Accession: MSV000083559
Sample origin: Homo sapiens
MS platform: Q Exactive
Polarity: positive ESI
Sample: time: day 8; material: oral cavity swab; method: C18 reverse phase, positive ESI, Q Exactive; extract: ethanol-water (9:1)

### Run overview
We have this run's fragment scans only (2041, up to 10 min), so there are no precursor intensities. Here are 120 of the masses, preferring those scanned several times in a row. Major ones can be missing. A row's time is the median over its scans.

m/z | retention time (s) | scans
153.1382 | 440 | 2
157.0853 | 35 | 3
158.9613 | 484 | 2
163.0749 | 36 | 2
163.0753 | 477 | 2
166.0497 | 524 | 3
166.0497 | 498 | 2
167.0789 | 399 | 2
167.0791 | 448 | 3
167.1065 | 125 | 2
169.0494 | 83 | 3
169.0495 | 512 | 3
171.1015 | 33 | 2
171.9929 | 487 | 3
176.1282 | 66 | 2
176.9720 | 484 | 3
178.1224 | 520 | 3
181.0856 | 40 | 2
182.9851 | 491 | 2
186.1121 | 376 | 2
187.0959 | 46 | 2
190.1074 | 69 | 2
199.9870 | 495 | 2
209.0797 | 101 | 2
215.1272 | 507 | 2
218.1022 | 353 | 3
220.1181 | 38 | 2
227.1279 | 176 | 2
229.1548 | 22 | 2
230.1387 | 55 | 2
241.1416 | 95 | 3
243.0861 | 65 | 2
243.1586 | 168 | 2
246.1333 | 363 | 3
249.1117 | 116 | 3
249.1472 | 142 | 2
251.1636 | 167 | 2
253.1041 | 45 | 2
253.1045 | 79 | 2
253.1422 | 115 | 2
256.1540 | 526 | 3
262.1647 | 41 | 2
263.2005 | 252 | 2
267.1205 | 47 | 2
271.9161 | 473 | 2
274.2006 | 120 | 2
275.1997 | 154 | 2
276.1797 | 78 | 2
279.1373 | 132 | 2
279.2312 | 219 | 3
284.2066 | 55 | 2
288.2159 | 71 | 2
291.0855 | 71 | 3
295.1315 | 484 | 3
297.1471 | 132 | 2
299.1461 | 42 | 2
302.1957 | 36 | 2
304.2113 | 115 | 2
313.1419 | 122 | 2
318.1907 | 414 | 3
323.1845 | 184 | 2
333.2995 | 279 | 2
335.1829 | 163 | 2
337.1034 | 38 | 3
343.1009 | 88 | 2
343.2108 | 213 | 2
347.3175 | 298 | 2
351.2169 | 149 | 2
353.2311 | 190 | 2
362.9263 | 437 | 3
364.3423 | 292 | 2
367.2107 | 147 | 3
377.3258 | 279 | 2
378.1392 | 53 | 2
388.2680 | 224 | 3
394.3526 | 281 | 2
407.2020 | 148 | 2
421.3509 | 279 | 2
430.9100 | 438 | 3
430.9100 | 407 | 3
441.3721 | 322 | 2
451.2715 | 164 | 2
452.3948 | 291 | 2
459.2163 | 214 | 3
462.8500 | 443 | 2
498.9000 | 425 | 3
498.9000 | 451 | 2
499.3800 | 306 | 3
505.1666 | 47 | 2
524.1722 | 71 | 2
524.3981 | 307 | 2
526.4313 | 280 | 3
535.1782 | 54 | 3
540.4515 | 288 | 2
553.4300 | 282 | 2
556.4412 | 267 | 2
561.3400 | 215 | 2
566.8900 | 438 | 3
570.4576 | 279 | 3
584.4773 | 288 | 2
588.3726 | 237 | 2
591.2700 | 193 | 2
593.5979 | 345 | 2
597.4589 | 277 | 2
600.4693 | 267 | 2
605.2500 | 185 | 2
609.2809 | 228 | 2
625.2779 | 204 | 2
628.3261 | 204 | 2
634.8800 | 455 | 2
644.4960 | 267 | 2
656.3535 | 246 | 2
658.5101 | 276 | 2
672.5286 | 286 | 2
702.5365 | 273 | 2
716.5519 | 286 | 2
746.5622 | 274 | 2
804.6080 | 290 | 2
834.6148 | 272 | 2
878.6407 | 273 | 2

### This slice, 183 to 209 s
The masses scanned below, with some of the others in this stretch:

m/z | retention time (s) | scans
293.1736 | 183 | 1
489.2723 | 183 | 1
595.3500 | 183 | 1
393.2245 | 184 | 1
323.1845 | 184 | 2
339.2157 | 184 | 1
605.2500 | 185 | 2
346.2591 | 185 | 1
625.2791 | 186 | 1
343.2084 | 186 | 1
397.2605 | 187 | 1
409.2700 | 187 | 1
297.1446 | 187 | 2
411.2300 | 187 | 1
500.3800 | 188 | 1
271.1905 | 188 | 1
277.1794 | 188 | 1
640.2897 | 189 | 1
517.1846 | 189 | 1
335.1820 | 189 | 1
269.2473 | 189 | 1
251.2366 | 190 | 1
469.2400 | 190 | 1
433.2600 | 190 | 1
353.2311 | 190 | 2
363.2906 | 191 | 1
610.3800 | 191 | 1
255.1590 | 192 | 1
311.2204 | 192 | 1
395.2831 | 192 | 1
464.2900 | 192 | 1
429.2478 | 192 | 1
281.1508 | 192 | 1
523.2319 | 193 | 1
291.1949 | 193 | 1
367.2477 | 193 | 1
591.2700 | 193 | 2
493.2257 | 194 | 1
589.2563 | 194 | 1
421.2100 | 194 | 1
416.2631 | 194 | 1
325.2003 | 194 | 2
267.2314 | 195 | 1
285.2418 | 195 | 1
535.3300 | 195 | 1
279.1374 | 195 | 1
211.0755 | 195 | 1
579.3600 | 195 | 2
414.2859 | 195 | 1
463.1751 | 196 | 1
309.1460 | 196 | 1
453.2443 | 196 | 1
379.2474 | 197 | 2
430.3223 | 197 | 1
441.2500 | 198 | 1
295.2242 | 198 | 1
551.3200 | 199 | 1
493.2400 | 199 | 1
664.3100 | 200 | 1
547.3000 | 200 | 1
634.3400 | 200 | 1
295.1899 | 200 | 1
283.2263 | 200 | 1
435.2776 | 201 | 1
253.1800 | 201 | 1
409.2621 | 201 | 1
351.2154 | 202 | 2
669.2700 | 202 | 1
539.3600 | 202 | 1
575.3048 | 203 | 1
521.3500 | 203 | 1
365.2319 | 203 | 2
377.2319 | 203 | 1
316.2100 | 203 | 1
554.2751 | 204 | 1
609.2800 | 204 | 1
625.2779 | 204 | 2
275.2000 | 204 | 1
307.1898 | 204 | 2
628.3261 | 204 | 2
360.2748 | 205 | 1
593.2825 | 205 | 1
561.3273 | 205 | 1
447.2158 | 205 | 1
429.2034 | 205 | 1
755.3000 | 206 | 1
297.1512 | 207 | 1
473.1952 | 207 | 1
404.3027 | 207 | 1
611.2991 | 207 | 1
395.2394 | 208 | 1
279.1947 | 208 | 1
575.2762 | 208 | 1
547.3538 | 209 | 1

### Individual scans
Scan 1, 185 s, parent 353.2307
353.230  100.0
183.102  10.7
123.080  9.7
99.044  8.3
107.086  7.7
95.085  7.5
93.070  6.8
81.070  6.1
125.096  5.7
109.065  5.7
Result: The ion is C20H33O5+. Estimated probability 0.91.
Annotated peaks: 81.070 C6H9+; 93.070 C7H9+; 95.085 C7H11+; 99.044 C5H7O2+; 107.086 C8H11+; 109.065 C7H9O+; 183.102 C10H15O3+; 353.230 precursor

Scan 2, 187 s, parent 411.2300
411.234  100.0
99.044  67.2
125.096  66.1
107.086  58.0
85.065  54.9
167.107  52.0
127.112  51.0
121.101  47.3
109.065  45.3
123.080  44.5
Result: Ion formula probably C21H35N2O4S+. Another ion of the same compound would help confirm this. Estimated probability 0.68.
Annotated peaks: 85.065 C5H9O+; 99.044 C5H7O2+; 107.086 C8H11+; 109.065 C7H9O+; 127.112 C8H15O+; 167.107 C10H15O2+; 411.234 precursor

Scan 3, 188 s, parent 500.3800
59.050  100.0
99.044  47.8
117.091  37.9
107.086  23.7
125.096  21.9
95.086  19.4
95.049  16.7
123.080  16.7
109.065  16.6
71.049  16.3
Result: Tentatively PPG (8), CC(O)COC(C)COC(C)COC(C)COC(C)COC(C)COC(C)COC(C)CO (C24H50O9, [M+NH4]+). Estimated probability 0.56.
Possible structures for C24H50O9 [M+NH4]+ (probability): 0.56 PPG (8), CC(O)COC(C)COC(C)COC(C)COC(C)COC(C)COC(C)COC(C)CO; 0.08 CC(O)COC(C)COC(C)COC(C)COCC(C)OCC(C)OCC(C)OCC(C)O; 0.36 none of these
Annotated peaks: 59.050 C3H7O+; 71.049 C4H7O+; 95.049 C6H7O+; 95.086 C7H11+; 99.044 C5H7O2+; 107.086 C8H11+; 109.065 C7H9O+; 117.091 C6H13O2+

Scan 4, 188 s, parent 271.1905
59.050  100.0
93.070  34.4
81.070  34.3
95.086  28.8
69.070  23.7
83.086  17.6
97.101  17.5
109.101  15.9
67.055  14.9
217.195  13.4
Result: Ion C15H27O4+, likely [M+H]+ of C15H26O4; structure open. Estimated probability 0.92.
Annotated peaks: 59.050 C3H7O+; 67.055 C5H7+; 69.070 C5H9+; 81.070 C6H9+; 83.086 C6H11+; 93.070 C7H9+; 95.086 C7H11+; 97.101 C7H13+; 109.101 C8H13+

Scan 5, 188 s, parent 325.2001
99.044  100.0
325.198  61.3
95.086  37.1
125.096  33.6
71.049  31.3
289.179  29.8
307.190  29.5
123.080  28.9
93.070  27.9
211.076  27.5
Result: The ion is C18H29O5+. Estimated probability 1.00.
Annotated peaks: 71.049 C4H7O+; 93.070 C7H9+; 95.086 C7H11+; 99.044 C5H7O2+; 289.179 C18H25O3+ (2 H2O lost); 307.190 C18H27O4+ (H2O lost); 325.198 precursor

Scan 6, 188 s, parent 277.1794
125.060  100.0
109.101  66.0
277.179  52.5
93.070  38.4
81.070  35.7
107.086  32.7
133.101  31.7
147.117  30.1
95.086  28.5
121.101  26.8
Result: The ion is C17H25O3+. Estimated probability 1.00.
Annotated peaks: 81.070 C6H9+; 93.070 C7H9+; 95.086 C7H11+; 107.086 C8H11+; 109.101 C8H13+; 125.060 C7H9O2+; 133.101 C10H13+; 147.117 C11H15+; 277.179 precursor

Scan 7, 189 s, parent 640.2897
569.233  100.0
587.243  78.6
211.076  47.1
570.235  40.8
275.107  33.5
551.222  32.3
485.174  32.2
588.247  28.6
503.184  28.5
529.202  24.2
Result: Unknown.

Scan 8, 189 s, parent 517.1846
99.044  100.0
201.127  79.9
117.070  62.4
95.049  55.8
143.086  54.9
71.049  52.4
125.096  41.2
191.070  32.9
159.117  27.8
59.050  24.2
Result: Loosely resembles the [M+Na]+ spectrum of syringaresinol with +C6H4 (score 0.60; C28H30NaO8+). Tentative formulas, best first: C30H29O8+ 0.19. Small ions: 159.117 C12H15+, 143.086 C11H11+, 117.070 C9H9+, 59.050 C3H7O+.

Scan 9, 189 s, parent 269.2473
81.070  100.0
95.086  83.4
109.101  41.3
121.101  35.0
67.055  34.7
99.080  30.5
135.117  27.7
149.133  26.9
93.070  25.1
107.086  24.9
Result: The ion is C17H33O2+. Estimated probability 1.00.
Annotated peaks: 67.055 C5H7+; 81.070 C6H9+; 93.070 C7H9+; 95.086 C7H11+; 99.080 C6H11O+; 107.086 C8H11+; 109.101 C8H13+; 135.117 C10H15+

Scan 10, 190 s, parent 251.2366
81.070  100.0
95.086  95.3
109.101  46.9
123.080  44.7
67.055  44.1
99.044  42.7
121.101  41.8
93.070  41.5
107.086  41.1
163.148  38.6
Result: Ion C17H31O+, likely [M+H]+ of C17H30O; structure open. Estimated probability 0.84.
Possible structures for C17H30O [M+H]+ (probability): 0.22 heptadeca-3,7,9-trien-6-ol, CCC=CCC(O)C=CC=CCCCCCCC; 0.04 heptadeca-11,13-dien-2-one, CCCC=CC=CCCCCCCCCC(C)=O; 0.03 C=CCCCCCC(O)C=CC=CCCCCC (in silico); 0.71 none of these
Annotated peaks: 67.055 C5H7+; 81.070 C6H9+; 93.070 C7H9+; 95.086 C7H11+; 107.086 C8H11+; 109.101 C8H13+; 163.148 C12H19+ (C5H12O lost)

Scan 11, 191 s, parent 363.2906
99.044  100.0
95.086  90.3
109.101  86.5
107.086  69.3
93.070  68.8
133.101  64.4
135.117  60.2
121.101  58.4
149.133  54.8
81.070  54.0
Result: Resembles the [M+H]+ spectrum of 14-(hydroxymethyl)-5,9-dimethyltetracyclo[11.2.1.0,.0,]hexadecan-5-ol (CC1(O)CCCC2(C)C1CCC13CC(CO)C(CCC12)C3, m/z 293.2475); the precursor differs by +C4H6O. So [M+H]+ of C23H38O3. The formula is firmer than the structure.
Annotated peaks: 81.070 C6H9+; 93.070 C7H9+; 95.086 C7H11+; 107.086 C8H11+; 109.101 C8H13+; 133.101 C10H13+; 135.117 C10H15+

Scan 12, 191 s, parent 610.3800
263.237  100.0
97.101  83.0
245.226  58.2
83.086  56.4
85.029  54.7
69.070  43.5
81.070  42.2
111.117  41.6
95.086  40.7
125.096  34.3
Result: Tentative formulas, best first: C29H56NO12+ 0.20. Small ions: 111.117 C8H15+, 97.101 C7H13+, 95.086 C7H11+, 85.029 C4H5O2+, 83.086 C6H11+, 81.070 C6H9+, 69.070 C5H9+.

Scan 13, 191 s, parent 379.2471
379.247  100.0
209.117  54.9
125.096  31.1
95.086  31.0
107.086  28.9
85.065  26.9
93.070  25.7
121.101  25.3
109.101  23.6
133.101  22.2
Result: The ion is C22H35O5+. Estimated probability 1.00.
Annotated peaks: 85.065 C5H9O+; 93.070 C7H9+; 95.086 C7H11+; 107.086 C8H11+; 109.101 C8H13+; 133.101 C10H13+; 209.117 C12H17O3+; 379.247 precursor

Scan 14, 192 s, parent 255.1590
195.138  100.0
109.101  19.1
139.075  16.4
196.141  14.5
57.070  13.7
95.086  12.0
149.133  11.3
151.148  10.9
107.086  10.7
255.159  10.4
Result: The ion is C14H23O4+. Estimated probability 0.99.
Annotated peaks: 57.070 C4H9+; 95.086 C7H11+; 107.086 C8H11+; 109.101 C8H13+; 139.075 C8H11O2+; 149.133 C11H17+; 151.148 C11H19+; 195.138 C12H19O2+ (C2H4O2 lost); 255.159 precursor

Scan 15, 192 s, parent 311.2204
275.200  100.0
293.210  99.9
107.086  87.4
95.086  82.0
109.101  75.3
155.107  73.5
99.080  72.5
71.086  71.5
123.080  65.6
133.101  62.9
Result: The ion is C18H31O4+. Estimated probability 1.00. Class: Fatty Acyls.
Annotated peaks: 71.086 C5H11+; 95.086 C7H11+; 99.080 C6H11O+; 107.086 C8H11+; 109.101 C8H13+; 133.101 C10H13+; 155.107 C9H15O2+; 275.200 C18H27O2+ (2 H2O lost); 293.210 C18H29O3+ (H2O lost)

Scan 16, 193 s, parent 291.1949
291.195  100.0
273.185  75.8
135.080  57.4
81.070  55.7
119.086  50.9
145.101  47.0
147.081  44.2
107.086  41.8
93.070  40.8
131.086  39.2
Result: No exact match. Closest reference: FA 18:3;O2 ([M+H-H2O]+ 293.2111), shifted by -2.0157 (-H2). Ion formula C18H27O3+. The formula is firmer than the structure.
Annotated peaks: 81.070 C6H9+; 93.070 C7H9+; 107.086 C8H11+; 119.086 C9H11+; 131.086 C10H11+; 135.080 C9H11O+; 145.101 C11H13+; 147.081 C10H11O+; 273.185 C18H25O2+ (H2O lost); 291.195 precursor

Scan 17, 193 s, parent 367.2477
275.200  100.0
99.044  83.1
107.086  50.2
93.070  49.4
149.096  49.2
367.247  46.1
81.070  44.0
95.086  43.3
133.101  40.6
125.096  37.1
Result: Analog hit: FA 18:2;O3 | [M+H-H2O]+ | delta +56.0262 | +C3H4O. Ion formula C21H35O5+. The formula is firmer than the structure.
Annotated peaks: 81.070 C6H9+; 93.070 C7H9+; 95.086 C7H11+; 107.086 C8H11+; 133.101 C10H13+; 149.096 C10H13O+; 275.200 C18H27O2+ (C3H8O3 lost); 367.247 precursor

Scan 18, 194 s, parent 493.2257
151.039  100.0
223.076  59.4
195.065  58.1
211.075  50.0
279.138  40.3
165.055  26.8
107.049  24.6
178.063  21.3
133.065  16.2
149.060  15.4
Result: Tentative formulas, best first: C26H39O5P2+ 0.20.

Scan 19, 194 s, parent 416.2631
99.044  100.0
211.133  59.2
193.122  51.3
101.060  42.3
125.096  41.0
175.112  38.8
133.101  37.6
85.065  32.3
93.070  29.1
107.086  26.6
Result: Ion C21H38NO7+, likely [M+NH4]+ of C21H34O7; structure open. Estimated probability 0.97.
Annotated peaks: 85.065 C5H9O+; 93.070 C7H9+; 99.044 C5H7O2+; 101.060 C5H9O2+; 107.086 C8H11+; 133.101 C10H13+; 175.112 C12H15O+; 193.122 C12H17O2+; 211.133 C12H19O3+

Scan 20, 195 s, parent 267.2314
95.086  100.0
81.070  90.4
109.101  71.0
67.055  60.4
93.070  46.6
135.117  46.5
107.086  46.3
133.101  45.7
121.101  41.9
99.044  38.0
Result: The ion is C17H31O2+. Estimated probability 1.00.
Annotated peaks: 67.055 C5H7+; 81.070 C6H9+; 93.070 C7H9+; 95.086 C7H11+; 99.044 C5H7O2+; 107.086 C8H11+; 109.101 C8H13+; 133.101 C10H13+; 135.117 C10H15+

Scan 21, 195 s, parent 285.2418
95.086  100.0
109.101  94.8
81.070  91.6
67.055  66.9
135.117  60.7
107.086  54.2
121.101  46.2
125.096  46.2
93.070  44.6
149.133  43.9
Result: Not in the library, but it fragments like FA 18:2;O offset by -12.0000 = -C. Ion C17H33O3+, neutral C17H32O3. The link is tentative.
Annotated peaks: 67.055 C5H7+; 81.070 C6H9+; 93.070 C7H9+; 95.086 C7H11+; 107.086 C8H11+; 109.101 C8H13+; 135.117 C10H15+; 149.133 C11H17+

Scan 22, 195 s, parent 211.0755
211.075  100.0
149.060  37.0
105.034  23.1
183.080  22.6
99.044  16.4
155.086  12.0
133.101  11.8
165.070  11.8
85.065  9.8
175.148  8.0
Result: The ion is C14H11O2+.

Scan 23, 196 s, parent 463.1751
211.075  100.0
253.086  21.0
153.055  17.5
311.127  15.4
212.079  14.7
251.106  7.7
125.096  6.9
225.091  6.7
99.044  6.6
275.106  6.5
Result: Tentative formulas, best first: C27H27O7+ 0.39.

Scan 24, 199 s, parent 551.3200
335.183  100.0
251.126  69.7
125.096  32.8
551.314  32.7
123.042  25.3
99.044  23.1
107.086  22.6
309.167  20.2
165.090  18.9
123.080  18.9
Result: Small ions: 107.086 C8H11+.

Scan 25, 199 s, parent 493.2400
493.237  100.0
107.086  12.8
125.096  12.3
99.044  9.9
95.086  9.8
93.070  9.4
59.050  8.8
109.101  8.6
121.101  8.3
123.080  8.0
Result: Ion C24H38NaO9+, likely [M+Na]+ of C24H38O9; structure open. A better scan would help confirm this. Estimated probability 0.75.
Annotated peaks: 59.050 C3H7O+; 93.070 C7H9+; 95.086 C7H11+; 99.044 C5H7O2+; 107.086 C8H11+; 109.101 C8H13+; 493.237 precursor

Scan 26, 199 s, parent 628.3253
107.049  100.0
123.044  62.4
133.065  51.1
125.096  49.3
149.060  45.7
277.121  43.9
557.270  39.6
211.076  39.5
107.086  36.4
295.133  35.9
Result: Ion C38H46NO7+, likely [M+NH4]+ of C38H42O7; structure open. A better scan would help confirm this. Estimated probability 0.83.
Annotated peaks: 107.049 C7H7O+; 107.086 C8H11+; 123.044 C7H7O2+; 133.065 C9H9O+; 149.060 C9H9O2+; 211.076 C14H11O2+; 277.121 C19H17O2+; 295.133 C19H19O3+; 557.270 C38H37O4+

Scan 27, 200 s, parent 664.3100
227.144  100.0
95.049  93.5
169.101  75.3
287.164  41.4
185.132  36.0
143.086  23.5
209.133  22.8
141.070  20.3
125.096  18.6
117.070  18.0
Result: Ion formula probably C37H46NO10+. A better scan would help confirm this. Estimated probability 0.58.
Annotated peaks: 95.049 C6H7O+; 117.070 C9H9+; 141.070 C11H9+; 143.086 C11H11+; 169.101 C13H13+; 185.132 C14H17+; 209.133 C16H17+; 227.144 C16H19O+; 287.164 C18H23O3+

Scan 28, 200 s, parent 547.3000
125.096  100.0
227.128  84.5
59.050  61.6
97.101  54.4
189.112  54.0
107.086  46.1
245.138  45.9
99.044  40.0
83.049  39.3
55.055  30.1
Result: Small ions: 107.086 C8H11+, 97.101 C7H13+, 59.050 C3H7O+, 55.055 C4H7+.

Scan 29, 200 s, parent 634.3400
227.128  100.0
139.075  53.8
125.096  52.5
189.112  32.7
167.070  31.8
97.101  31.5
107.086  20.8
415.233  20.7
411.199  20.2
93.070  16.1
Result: Ion formula probably C30H52NO13+. Estimated probability 0.69.
Annotated peaks: 93.070 C7H9+; 97.101 C7H13+; 107.086 C8H11+; 139.075 C8H11O2+; 167.070 C9H11O3+; 189.112 C9H17O4+; 227.128 C12H19O4+; 411.199 C21H31O8+; 415.233 C21H35O8+

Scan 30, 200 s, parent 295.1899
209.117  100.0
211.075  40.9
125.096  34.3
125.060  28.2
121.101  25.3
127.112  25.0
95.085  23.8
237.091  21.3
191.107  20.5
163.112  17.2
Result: Ion C17H27O4+, likely [M+H]+ of C17H26O4; structure open. Estimated probability 0.74.
Annotated peaks: 95.085 C7H11+; 125.060 C7H9O2+; 127.112 C8H15O+; 163.112 C11H15O+; 191.107 C12H15O2+; 209.117 C12H17O3+ (C5H10O lost)

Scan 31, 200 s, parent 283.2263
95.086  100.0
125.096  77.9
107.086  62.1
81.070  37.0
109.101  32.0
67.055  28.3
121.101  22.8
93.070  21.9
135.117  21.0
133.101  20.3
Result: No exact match. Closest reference: FA 18:2;O ([M+H]+ 297.2424), shifted by -14.0157 (-CH2). Ion C17H31O3+, neutral C17H30O3. The formula is firmer than the structure.
Annotated peaks: 67.055 C5H7+; 81.070 C6H9+; 93.070 C7H9+; 95.086 C7H11+; 107.086 C8H11+; 109.101 C8H13+; 133.101 C10H13+; 135.117 C10H15+

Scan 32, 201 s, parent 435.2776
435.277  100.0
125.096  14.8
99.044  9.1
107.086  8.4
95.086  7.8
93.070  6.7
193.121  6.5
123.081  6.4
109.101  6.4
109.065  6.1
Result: Small ions: 109.101 C8H13+, 107.086 C8H11+, 95.086 C7H11+, 93.070 C7H9+.

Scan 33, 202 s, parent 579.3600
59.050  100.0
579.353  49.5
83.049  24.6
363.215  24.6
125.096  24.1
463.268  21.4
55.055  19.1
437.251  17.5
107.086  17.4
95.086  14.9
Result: Small ions: 107.086 C8H11+, 95.086 C7H11+, 59.050 C3H7O+, 55.055 C4H7+.

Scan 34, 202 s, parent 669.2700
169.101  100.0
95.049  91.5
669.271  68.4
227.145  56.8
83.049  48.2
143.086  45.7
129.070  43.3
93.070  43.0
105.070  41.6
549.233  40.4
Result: Small ions: 169.101 C13H13+, 143.086 C11H11+, 129.070 C10H9+, 105.070 C8H9+, 93.070 C7H9+.

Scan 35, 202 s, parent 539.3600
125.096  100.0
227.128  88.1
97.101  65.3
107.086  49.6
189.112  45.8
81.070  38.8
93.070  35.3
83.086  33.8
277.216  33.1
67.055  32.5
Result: Ion formula probably C30H51O8+. Estimated probability 0.88.
Annotated peaks: 67.055 C5H7+; 81.070 C6H9+; 83.086 C6H11+; 93.070 C7H9+; 97.101 C7H13+; 107.086 C8H11+; 189.112 C9H17O4+; 227.128 C12H19O4+; 277.216 C18H29O2+

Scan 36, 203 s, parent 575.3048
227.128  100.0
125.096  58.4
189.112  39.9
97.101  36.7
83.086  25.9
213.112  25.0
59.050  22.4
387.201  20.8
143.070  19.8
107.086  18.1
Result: Ion formula probably C28H47O12+.
Annotated peaks: 59.050 C3H7O+; 83.086 C6H11+; 97.101 C7H13+; 107.086 C8H11+; 143.070 C7H11O3+; 189.112 C9H17O4+; 213.112 C11H17O4+; 227.128 C12H19O4+; 387.201 C19H31O8+

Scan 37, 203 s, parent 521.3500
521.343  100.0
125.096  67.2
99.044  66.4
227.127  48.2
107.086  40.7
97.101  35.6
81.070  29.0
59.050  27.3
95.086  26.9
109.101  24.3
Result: Ion formula probably C30H49O7+. Another ion of the same compound would help confirm this. Estimated probability 0.69.
Annotated peaks: 59.050 C3H7O+; 81.070 C6H9+; 95.086 C7H11+; 97.101 C7H13+; 99.044 C5H7O2+; 107.086 C8H11+; 109.101 C8H13+; 227.127 C12H19O4+; 521.343 precursor

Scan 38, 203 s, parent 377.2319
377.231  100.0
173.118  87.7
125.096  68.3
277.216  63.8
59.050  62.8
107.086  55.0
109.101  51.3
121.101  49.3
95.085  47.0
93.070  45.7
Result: Ion C20H34NaO5+, likely [M+Na]+ of C20H34O5; structure open. A better scan would help confirm this. Estimated probability 0.72.
Annotated peaks: 59.050 C3H7O+; 93.070 C7H9+; 95.085 C7H11+; 107.086 C8H11+; 109.101 C8H13+; 173.118 C9H17O3+; 377.231 precursor

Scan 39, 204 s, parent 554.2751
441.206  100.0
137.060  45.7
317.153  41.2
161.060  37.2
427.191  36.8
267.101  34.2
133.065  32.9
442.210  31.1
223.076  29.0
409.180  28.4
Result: Ion C31H40NO8+, likely [M+NH4]+ of C31H36O8; structure open. Estimated probability 0.93.
Annotated peaks: 133.065 C9H9O+; 137.060 C8H9O2+; 161.060 C10H9O2+; 223.076 C15H11O2+; 267.101 C17H15O3+; 317.153 C22H21O2+; 409.180 C28H25O3+; 427.191 C28H27O4+; 441.206 C29H29O4+

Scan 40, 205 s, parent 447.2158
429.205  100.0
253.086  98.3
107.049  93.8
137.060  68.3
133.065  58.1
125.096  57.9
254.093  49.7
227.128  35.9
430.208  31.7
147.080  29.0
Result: Tentative formulas, best first: C28H31O5+ 0.72; C23H31N2O7+ 0.11; C20H35N2O7S+ 0.09. Under C28H31O5+: fragment formulas: 429.205 C28H29O4+, 253.086 C16H13O3+, 227.128 C12H19O4+, 147.080 C10H11O+, 137.060 C8H9O2+, 133.065 C9H9O+, 107.049 C7H7O+. Mass differences fit H2O to 429.205.

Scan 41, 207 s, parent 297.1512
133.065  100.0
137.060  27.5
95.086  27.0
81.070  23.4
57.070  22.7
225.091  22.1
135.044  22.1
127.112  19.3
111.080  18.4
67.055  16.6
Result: Ion formula probably C16H25O3S+. Estimated probability 0.58.
Annotated peaks: 57.070 C4H9+; 67.055 C5H7+; 81.070 C6H9+; 95.086 C7H11+; 111.080 C7H11O+; 127.112 C8H15O+; 133.065 C9H9O+; 135.044 C8H7O2+; 137.060 C8H9O2+

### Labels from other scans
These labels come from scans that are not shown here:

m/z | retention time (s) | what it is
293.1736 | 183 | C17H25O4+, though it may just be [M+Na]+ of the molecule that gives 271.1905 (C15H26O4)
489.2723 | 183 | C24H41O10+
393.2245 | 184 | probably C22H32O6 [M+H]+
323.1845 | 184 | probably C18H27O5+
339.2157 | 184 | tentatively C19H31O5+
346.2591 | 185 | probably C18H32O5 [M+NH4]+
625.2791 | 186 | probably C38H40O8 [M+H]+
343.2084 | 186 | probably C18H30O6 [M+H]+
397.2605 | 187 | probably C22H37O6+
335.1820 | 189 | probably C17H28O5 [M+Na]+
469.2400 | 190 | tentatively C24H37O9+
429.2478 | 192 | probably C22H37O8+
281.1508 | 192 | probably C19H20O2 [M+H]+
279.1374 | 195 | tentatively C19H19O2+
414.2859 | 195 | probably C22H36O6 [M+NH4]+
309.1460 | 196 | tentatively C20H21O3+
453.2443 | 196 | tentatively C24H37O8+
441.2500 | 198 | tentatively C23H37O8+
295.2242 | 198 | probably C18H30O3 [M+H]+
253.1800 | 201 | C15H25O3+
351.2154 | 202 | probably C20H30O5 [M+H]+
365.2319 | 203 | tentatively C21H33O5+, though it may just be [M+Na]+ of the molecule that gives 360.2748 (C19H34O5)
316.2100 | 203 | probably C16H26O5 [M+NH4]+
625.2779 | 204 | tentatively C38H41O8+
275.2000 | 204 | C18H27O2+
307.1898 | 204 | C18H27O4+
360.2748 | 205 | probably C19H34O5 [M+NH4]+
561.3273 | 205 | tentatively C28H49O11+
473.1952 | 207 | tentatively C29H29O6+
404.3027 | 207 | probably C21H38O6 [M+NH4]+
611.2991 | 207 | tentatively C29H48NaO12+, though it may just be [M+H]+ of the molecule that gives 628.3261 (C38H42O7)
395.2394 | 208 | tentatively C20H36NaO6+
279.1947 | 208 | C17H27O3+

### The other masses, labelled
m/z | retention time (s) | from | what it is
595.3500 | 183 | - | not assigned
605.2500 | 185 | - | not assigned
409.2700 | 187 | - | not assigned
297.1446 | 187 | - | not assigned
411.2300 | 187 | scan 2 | tentatively C21H35N2O4S+
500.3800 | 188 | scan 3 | tentatively PPG (8), C24H50O9 [M+NH4]+, usually a lab contaminant
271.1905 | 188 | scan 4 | probably C15H26O4 [M+H]+
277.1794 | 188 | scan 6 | C17H25O3+
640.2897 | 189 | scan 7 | not assigned
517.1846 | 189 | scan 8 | not assigned
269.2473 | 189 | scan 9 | C17H33O2+
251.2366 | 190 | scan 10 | probably C17H30O [M+H]+
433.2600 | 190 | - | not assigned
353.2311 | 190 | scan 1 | C20H33O5+
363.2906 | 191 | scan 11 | probably C23H38O3 [M+H]+
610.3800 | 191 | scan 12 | not assigned
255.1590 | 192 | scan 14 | C14H23O4+
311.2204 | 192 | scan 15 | C18H31O4+
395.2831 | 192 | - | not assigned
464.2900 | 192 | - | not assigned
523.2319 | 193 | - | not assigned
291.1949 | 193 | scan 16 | C18H27O3+
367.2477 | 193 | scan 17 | C21H35O5+
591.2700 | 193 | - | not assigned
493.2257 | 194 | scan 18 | not assigned
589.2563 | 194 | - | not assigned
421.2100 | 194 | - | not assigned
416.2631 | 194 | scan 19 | probably C21H34O7 [M+NH4]+
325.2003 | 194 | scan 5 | C18H29O5+, in a PEG-type series, so probably a contaminant
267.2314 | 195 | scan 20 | C17H31O2+
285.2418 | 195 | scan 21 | C17H33O3+
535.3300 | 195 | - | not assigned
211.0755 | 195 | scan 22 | probably C14H11O2+
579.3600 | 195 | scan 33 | not assigned
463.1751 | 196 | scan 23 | not assigned
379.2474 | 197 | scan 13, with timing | probably [M+H-H2O]+ of the molecule that gives 414.2859 (C22H36O6)
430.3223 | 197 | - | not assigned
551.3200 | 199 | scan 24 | not assigned
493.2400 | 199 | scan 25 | probably C24H38O9 [M+Na]+
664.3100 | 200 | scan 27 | tentatively C37H46NO10+
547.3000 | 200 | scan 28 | not assigned
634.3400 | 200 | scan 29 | tentatively C30H52NO13+
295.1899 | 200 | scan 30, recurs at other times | probably C17H26O4 [M+H]+ (perhaps background, or a peak's tail)
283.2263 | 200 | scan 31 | probably C17H30O3 [M+H]+
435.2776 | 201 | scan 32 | not assigned
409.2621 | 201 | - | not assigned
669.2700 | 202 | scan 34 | not assigned
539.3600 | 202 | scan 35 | tentatively C30H51O8+
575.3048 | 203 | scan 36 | tentatively C28H47O12+
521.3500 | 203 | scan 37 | tentatively C30H49O7+
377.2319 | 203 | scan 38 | probably C20H34O5 [M+Na]+
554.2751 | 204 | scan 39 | probably C31H36O8 [M+NH4]+
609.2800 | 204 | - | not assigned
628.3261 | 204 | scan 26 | probably C38H42O7 [M+NH4]+
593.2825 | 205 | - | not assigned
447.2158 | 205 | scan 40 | not assigned
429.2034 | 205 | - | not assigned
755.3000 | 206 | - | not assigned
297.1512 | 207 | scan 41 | tentatively C16H25O3S+
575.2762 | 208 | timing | probably [M+H-2H2O]+ of the molecule that gives 628.3261 (C38H42O7)
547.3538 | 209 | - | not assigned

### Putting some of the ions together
- At 195 s, 2 masses probably come from one molecule, C22H36O6: 414.2859 [M+NH4]+ and 379.2474 [M+H-H2O]+.
- At 204 s, 2 masses probably come from one molecule, C38H42O7: 628.3261 [M+NH4]+ and 575.2762 [M+H-2H2O]+.